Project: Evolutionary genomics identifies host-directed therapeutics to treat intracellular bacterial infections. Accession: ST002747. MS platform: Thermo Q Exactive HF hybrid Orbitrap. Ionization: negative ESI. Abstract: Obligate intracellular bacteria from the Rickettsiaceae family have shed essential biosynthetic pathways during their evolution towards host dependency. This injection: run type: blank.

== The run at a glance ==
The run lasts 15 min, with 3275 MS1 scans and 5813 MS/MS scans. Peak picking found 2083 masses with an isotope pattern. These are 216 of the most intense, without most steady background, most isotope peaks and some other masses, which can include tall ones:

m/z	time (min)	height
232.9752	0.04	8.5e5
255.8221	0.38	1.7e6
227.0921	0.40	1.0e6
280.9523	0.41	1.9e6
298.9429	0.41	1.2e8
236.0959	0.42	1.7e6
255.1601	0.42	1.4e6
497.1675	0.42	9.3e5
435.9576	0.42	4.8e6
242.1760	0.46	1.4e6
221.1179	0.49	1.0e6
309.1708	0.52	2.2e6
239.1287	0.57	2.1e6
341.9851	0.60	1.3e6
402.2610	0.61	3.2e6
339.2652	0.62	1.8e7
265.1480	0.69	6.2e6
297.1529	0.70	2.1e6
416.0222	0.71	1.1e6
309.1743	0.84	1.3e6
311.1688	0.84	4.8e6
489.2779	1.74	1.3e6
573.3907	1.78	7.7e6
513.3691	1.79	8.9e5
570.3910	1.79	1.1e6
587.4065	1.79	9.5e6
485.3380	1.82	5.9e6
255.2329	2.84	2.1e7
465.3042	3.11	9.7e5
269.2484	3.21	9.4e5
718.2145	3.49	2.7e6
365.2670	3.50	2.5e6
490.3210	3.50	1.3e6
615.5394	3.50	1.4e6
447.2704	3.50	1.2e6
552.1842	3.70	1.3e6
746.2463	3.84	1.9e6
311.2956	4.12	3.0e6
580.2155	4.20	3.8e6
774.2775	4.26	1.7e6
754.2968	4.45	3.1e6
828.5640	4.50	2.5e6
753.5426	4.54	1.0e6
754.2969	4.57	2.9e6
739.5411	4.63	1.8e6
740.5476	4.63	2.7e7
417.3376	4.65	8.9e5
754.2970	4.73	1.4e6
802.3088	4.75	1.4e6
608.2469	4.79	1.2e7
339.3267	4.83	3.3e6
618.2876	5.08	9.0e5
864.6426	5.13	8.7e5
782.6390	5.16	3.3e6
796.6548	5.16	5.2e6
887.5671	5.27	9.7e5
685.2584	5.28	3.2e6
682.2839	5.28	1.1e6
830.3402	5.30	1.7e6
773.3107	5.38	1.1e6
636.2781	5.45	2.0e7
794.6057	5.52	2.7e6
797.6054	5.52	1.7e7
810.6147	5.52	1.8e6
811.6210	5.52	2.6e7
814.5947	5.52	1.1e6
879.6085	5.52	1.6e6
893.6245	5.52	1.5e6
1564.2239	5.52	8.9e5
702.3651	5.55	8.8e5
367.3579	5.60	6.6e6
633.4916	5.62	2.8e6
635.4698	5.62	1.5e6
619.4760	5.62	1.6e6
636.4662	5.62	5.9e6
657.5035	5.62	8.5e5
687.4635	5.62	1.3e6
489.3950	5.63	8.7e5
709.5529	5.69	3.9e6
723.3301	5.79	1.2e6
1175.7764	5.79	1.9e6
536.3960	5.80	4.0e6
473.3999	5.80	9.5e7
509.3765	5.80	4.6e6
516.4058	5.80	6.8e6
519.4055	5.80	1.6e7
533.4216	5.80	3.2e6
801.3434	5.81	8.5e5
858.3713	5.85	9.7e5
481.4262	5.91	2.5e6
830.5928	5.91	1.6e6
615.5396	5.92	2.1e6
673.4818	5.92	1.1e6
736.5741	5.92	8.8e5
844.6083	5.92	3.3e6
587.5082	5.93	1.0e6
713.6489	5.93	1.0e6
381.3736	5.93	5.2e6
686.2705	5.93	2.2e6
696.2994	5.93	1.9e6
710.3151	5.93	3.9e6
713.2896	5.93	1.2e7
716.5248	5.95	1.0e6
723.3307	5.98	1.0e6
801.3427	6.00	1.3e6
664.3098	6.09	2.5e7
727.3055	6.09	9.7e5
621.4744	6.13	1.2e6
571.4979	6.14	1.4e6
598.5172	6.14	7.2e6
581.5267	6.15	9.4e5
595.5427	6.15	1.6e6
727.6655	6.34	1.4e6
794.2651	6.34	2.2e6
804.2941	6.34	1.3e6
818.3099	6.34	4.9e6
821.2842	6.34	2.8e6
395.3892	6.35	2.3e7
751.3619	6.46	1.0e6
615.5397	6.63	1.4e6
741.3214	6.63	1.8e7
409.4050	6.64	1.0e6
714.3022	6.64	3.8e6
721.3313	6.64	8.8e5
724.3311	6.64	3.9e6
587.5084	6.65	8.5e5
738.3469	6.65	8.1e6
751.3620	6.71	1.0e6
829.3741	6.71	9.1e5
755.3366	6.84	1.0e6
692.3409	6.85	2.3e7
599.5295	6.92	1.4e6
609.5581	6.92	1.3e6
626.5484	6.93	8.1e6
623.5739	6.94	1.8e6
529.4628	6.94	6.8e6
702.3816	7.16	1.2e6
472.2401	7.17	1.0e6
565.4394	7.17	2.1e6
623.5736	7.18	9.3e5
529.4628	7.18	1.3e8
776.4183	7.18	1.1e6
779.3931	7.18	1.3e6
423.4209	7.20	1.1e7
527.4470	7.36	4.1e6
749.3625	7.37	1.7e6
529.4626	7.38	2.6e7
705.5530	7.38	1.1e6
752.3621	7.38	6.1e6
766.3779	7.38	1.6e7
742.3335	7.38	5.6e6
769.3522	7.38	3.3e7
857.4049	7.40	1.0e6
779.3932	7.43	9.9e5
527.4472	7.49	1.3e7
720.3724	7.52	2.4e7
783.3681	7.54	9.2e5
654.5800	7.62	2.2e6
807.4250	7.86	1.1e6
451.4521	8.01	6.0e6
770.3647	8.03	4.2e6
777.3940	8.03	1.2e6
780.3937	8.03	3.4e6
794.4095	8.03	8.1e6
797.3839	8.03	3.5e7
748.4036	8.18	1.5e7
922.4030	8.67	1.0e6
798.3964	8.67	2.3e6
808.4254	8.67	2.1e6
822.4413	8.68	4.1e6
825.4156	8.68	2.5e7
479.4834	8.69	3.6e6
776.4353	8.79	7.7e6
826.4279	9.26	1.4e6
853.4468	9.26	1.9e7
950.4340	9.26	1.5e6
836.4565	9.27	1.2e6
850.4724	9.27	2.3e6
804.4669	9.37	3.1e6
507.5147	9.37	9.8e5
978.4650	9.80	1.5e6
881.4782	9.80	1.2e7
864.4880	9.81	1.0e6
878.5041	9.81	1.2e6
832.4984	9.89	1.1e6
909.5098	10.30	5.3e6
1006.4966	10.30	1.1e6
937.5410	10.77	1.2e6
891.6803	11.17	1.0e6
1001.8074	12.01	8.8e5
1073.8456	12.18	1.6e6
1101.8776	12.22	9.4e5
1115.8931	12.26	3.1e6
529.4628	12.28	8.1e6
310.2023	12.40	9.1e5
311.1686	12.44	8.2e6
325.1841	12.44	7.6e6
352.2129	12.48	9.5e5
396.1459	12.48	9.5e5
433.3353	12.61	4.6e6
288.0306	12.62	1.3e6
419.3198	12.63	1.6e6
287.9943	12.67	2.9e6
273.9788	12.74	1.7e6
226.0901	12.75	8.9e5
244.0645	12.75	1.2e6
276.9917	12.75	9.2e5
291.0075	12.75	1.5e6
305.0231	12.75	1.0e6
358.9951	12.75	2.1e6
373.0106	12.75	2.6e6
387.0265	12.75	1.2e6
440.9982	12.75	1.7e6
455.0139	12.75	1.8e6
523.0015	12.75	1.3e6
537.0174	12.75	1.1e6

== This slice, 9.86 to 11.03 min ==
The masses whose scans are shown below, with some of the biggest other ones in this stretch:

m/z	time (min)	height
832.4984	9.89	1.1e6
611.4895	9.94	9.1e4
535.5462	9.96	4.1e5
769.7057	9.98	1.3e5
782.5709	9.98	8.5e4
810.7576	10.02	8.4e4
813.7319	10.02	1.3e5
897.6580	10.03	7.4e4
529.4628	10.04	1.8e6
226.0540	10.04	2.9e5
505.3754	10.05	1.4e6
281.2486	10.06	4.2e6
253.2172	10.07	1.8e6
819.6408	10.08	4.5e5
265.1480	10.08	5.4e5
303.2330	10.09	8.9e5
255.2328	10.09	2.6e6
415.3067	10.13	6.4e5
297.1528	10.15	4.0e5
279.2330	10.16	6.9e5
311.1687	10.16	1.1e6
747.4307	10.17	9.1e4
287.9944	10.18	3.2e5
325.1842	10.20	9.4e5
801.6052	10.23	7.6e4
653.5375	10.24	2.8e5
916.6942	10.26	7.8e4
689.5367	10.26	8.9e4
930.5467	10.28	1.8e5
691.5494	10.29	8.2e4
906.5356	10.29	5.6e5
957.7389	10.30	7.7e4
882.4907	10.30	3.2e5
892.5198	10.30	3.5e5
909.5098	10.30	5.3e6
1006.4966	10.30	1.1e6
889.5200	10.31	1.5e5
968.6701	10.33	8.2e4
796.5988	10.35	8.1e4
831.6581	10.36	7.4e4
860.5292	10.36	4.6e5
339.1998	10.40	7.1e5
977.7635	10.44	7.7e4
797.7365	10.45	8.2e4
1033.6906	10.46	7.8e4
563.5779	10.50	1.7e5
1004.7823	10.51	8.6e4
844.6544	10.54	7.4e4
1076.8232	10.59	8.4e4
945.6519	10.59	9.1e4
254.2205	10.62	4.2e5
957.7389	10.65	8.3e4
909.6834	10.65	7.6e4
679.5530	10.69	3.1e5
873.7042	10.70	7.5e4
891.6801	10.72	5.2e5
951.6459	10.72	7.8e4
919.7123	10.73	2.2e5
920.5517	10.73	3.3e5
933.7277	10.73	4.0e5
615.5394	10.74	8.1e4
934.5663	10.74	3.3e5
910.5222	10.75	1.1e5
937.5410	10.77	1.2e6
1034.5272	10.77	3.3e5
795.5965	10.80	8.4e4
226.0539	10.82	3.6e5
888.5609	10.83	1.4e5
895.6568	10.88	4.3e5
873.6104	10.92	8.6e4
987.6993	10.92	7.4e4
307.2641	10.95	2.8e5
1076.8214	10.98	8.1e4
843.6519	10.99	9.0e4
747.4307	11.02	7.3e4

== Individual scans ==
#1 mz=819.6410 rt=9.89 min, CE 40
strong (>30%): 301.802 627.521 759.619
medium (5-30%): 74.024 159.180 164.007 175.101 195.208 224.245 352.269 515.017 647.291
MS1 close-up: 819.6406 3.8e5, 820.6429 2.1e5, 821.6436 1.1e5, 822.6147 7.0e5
Neutral losses: C2H4O2 to 759.619.

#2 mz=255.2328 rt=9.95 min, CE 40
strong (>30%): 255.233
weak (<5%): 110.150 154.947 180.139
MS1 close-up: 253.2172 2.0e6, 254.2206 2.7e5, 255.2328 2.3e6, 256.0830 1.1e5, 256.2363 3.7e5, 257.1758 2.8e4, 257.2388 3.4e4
Tentative composition C16H31O2-.

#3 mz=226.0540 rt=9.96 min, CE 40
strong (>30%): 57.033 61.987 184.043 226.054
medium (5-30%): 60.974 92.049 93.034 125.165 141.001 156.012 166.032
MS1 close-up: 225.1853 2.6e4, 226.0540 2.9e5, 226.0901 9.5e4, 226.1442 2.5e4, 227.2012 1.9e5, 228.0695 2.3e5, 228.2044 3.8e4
Tentative composition C10H12NO3S-. The call may need more than this one scan.

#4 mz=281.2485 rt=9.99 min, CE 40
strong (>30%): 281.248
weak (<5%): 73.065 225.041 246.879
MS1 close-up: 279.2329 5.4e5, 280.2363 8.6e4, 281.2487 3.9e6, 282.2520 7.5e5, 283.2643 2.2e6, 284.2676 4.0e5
Tentative composition C18H33O2-. This scan alone may not settle the call.

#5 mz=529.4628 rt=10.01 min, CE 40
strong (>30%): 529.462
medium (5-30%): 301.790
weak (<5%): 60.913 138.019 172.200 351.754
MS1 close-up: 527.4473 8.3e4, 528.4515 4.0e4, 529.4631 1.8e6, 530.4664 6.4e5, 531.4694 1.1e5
Tentative composition C35H61O3-. This scan alone may not settle the call.

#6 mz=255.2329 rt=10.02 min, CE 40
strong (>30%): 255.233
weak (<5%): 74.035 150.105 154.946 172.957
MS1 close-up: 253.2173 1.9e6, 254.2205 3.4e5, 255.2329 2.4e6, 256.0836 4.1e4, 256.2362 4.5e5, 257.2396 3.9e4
Tentative composition C16H31O2-.

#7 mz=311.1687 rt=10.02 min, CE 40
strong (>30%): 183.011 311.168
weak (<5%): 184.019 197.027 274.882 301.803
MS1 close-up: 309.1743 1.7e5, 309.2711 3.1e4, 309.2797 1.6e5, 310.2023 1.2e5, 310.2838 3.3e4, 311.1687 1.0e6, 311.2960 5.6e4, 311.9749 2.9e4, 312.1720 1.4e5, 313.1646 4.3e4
Composition C17H27O3S-; not identified further. This scan alone may not settle the call.

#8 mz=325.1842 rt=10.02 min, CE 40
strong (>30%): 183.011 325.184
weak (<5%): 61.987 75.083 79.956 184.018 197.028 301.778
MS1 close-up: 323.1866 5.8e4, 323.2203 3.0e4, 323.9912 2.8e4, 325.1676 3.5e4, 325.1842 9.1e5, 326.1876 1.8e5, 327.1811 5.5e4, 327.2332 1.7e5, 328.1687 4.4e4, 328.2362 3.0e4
Composition C18H29O3S-; not identified further. This scan alone may not settle the call.

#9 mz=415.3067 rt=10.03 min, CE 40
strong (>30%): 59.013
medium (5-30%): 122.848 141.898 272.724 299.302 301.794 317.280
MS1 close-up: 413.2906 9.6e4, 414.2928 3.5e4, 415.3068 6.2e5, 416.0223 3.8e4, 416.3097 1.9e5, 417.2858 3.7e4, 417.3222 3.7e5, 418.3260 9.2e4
Tentative composition C23H43O6-. This scan alone may not settle the call.

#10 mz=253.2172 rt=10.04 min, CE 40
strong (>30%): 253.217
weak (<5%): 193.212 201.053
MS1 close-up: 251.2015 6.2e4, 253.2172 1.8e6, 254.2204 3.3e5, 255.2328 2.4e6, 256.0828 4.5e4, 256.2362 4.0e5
Tentative composition C16H29O2-. This scan alone may not settle the call.

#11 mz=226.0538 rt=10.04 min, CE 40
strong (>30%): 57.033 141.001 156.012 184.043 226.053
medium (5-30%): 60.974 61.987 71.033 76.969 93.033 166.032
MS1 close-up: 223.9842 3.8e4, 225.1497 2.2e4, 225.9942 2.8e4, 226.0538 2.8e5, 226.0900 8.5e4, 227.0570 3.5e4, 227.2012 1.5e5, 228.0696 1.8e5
Tentative composition C10H12NO3S-. The call may need more than this one scan.

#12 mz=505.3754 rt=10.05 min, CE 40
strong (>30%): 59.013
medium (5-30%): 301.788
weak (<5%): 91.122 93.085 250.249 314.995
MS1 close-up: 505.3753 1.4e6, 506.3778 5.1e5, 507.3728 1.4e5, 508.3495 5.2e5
Ranked ion formulas (unconfirmed): C28H49N4O4-, score 0.13.

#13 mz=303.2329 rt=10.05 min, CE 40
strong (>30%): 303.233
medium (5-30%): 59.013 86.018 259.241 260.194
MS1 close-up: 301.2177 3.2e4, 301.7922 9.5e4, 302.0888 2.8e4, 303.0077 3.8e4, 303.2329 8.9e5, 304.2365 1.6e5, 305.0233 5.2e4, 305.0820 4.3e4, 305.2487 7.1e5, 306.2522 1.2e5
C20H31O2-; most likely C20H32O2 as [M-H]-. No structure assigned.

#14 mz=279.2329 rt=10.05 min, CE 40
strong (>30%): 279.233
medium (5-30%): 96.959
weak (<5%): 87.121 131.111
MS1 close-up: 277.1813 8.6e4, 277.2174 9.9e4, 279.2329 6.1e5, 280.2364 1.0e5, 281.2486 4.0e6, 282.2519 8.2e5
Tentative composition C18H31O2-.

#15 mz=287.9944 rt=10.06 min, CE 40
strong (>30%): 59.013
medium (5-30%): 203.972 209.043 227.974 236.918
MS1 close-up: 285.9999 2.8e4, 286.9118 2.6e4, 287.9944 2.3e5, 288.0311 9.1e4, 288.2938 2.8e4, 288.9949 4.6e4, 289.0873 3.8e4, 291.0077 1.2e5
Ranked ion formulas (unconfirmed): C8H8N3O5P2-, score 0.12.

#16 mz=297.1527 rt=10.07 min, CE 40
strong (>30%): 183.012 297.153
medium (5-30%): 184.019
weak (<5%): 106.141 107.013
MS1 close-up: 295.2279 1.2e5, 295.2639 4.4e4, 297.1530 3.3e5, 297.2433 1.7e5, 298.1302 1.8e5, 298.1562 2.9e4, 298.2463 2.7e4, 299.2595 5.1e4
C16H25O3S-; most likely C16H26O3S as [M-H]-. No structure assigned. (p = 0.93). Class: Benzene and substituted derivatives. This scan alone may not settle the call.
Possible structures for C16H26O3S [M-H]- (probability):
- 4-decan-3-ylbenzenesulfonic acid, CCCCCCCC(CC)c1ccc(S(=O)(=O)O)cc1 0.17
- 4-decan-2-ylbenzenesulfonic acid, CCCCCCCCC(C)c1ccc(S(=O)(=O)O)cc1 0.06
- 4-decylbenzenesulfonic acid, CCCCCCCCCCc1ccc(S(=O)(=O)O)cc1 0.04
- 4-decan-5-ylbenzenesulfonic acid, CCCCCC(CCCC)c1ccc(S(=O)(=O)O)cc1 0.04
- C10-LAS, CCCCCCC(CCC)c1ccc(S(=O)(=O)O)cc1 0.03
- something else 0.66
Peak formulas, by exact mass:
- 183.012: C8H7O3S-
- 297.153: C16H25O3S- (precursor)

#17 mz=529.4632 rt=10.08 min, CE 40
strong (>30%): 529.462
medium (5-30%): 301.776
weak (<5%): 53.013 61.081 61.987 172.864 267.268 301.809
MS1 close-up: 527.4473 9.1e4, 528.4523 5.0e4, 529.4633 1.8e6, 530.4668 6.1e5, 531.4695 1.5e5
Tentative composition C35H61O3-. This scan alone may not settle the call.

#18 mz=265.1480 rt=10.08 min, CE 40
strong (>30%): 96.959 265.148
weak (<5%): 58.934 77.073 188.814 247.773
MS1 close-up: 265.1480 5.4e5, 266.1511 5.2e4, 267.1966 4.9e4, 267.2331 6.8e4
Composition C12H25O4S-; not identified further. This scan alone may not settle the call.

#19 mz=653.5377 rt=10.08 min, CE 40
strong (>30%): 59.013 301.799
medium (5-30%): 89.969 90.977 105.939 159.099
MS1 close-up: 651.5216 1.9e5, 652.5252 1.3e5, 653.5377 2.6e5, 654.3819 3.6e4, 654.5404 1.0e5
Tentative composition C39H73O7-. This scan alone may not settle the call. Some main peaks are unassigned, so the spectrum may be mixed.

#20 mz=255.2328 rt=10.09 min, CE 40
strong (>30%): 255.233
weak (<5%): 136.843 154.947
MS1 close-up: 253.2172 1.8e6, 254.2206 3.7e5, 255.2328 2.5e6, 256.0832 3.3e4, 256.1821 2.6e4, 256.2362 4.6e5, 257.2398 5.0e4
Tentative composition C16H31O2-. This scan alone may not settle the call.

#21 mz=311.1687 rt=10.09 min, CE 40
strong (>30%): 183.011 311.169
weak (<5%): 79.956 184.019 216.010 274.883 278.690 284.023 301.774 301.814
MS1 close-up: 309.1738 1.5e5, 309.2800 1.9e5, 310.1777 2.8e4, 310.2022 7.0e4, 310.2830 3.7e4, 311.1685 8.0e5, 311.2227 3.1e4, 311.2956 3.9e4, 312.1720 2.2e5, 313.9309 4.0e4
C17H27O3S-; most likely C17H28O3S as [M-H]-. No structure assigned. This scan alone may not settle the call. (p = 0.73).
Possible structures for C17H28O3S [M-H]- (probability):
- 4-undecan-3-ylbenzenesulfonic acid, CCCCCCCCC(CC)c1ccc(S(=O)(=O)O)cc1 0.29
- C11-LAS, CCCCCCC(CCCC)c1ccc(S(=O)(=O)O)cc1 0.09
- something else 0.62
Peak formulas, by exact mass:
- 183.011: C8H7O3S-
- 311.169: C17H27O3S- (precursor)

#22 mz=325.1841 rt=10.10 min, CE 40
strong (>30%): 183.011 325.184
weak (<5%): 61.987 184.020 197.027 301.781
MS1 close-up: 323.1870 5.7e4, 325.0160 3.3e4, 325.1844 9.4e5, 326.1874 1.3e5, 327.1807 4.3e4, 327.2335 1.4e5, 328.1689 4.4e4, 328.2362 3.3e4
C18H29O3S-; most likely C18H30O3S as [M-H]-. No structure assigned. (p = 0.97). Class: Benzene and substituted derivatives.
Peak formulas, by exact mass:
- 183.011: C8H7O3S-
- 197.027: C9H9O3S-
- 325.184: C18H29O3S- (precursor)

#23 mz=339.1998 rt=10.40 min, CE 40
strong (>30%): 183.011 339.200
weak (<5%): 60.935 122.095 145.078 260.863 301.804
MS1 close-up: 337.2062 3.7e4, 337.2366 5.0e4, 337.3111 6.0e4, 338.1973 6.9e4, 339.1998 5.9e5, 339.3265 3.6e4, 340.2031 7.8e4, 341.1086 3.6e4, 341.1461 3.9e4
Tentative composition C19H31O3S-. (p = 0.50).
Peak formulas, by exact mass:
- 183.011: C8H7O3S-
- 339.200: C19H31O3S- (precursor)

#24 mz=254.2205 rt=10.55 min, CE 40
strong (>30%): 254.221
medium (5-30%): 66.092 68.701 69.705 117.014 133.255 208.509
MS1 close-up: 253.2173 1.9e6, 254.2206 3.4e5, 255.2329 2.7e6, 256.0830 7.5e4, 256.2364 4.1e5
Tentative composition C16H29O2-. What was isolated is the M+1 isotope of that ion.

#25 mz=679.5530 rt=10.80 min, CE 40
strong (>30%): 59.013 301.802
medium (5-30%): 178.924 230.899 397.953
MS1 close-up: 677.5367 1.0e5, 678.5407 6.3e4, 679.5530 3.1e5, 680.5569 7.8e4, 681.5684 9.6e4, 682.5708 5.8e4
Likely inorganic or metal-containing ion. (p = 0.65)

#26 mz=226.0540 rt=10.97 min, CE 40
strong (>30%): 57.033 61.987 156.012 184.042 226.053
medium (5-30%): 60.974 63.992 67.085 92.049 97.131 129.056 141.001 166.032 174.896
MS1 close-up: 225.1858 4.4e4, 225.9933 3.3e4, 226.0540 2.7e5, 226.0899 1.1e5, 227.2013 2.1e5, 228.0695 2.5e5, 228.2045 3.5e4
Tentative composition C10H12NO3S-. The call may need more than this one scan.

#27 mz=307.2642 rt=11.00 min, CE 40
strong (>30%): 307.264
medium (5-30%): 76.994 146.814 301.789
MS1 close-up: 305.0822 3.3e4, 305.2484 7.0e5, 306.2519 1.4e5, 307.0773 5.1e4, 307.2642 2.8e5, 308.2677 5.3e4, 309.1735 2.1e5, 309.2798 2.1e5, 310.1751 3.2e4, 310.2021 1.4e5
Tentative composition C20H35O2-.

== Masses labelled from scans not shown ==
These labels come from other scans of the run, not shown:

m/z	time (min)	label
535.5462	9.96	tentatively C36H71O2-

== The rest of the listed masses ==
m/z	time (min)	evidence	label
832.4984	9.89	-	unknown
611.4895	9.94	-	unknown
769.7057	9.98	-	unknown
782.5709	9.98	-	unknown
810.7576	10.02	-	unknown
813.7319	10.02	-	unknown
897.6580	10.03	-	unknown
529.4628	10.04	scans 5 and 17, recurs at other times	tentatively C35H61O3- (perhaps background, or a peak's tail)
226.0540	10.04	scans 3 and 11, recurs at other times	tentatively C10H12NO3S- (perhaps background, or a peak's tail)
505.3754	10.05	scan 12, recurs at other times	unknown (perhaps background, or a peak's tail)
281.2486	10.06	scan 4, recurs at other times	tentatively C18H33O2- (perhaps background, or a peak's tail)
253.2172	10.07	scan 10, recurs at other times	tentatively C16H29O2- (perhaps background, or a peak's tail)
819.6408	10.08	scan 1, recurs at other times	unknown (perhaps background, or a peak's tail)
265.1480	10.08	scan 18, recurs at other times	probably C12H25O4S- (perhaps background, or a peak's tail)
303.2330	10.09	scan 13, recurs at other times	probably C20H32O2 [M-H]- (perhaps background, or a peak's tail)
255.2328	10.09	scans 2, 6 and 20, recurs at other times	tentatively C16H31O2- (perhaps background, or a peak's tail)
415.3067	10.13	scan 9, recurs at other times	tentatively C23H43O6- (perhaps background, or a peak's tail)
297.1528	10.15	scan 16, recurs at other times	probably C16H26O3S [M-H]- (perhaps background, or a peak's tail)
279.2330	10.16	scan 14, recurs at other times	tentatively C18H31O2- (perhaps background, or a peak's tail)
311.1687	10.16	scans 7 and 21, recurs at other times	probably C17H28O3S [M-H]- (perhaps background, or a peak's tail)
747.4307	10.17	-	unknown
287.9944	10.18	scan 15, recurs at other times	unknown (perhaps background, or a peak's tail)
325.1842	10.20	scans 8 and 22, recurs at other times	probably C18H30O3S [M-H]- (perhaps background, or a peak's tail)
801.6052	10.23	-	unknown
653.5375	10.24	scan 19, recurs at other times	tentatively C39H73O7- (the spectrum may be mixed) (perhaps background, or a peak's tail)
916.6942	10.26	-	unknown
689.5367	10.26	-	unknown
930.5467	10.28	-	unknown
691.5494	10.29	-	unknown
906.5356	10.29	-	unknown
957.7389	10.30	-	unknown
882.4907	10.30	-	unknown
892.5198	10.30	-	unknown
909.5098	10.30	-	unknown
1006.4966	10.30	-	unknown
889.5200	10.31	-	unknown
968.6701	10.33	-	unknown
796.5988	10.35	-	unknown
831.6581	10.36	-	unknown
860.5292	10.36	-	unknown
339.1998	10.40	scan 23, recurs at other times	tentatively C19H31O3S- (perhaps background, or a peak's tail)
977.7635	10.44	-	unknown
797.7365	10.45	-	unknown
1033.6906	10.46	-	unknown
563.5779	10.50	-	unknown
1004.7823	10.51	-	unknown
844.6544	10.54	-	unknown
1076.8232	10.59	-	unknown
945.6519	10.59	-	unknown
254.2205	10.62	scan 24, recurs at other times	perhaps an isotope peak of C16H29O2- (perhaps background, or a peak's tail)
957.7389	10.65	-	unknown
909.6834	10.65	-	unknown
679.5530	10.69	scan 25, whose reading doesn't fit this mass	unknown
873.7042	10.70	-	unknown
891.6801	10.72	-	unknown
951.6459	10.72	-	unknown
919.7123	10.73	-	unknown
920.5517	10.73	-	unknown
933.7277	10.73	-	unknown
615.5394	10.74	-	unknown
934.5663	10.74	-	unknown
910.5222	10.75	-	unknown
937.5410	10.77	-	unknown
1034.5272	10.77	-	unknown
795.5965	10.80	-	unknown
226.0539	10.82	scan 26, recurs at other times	tentatively C10H12NO3S- (perhaps background, or a peak's tail)
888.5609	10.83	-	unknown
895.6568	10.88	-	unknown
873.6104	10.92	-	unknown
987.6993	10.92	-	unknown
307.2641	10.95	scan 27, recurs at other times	tentatively C20H35O2- (perhaps background, or a peak's tail)
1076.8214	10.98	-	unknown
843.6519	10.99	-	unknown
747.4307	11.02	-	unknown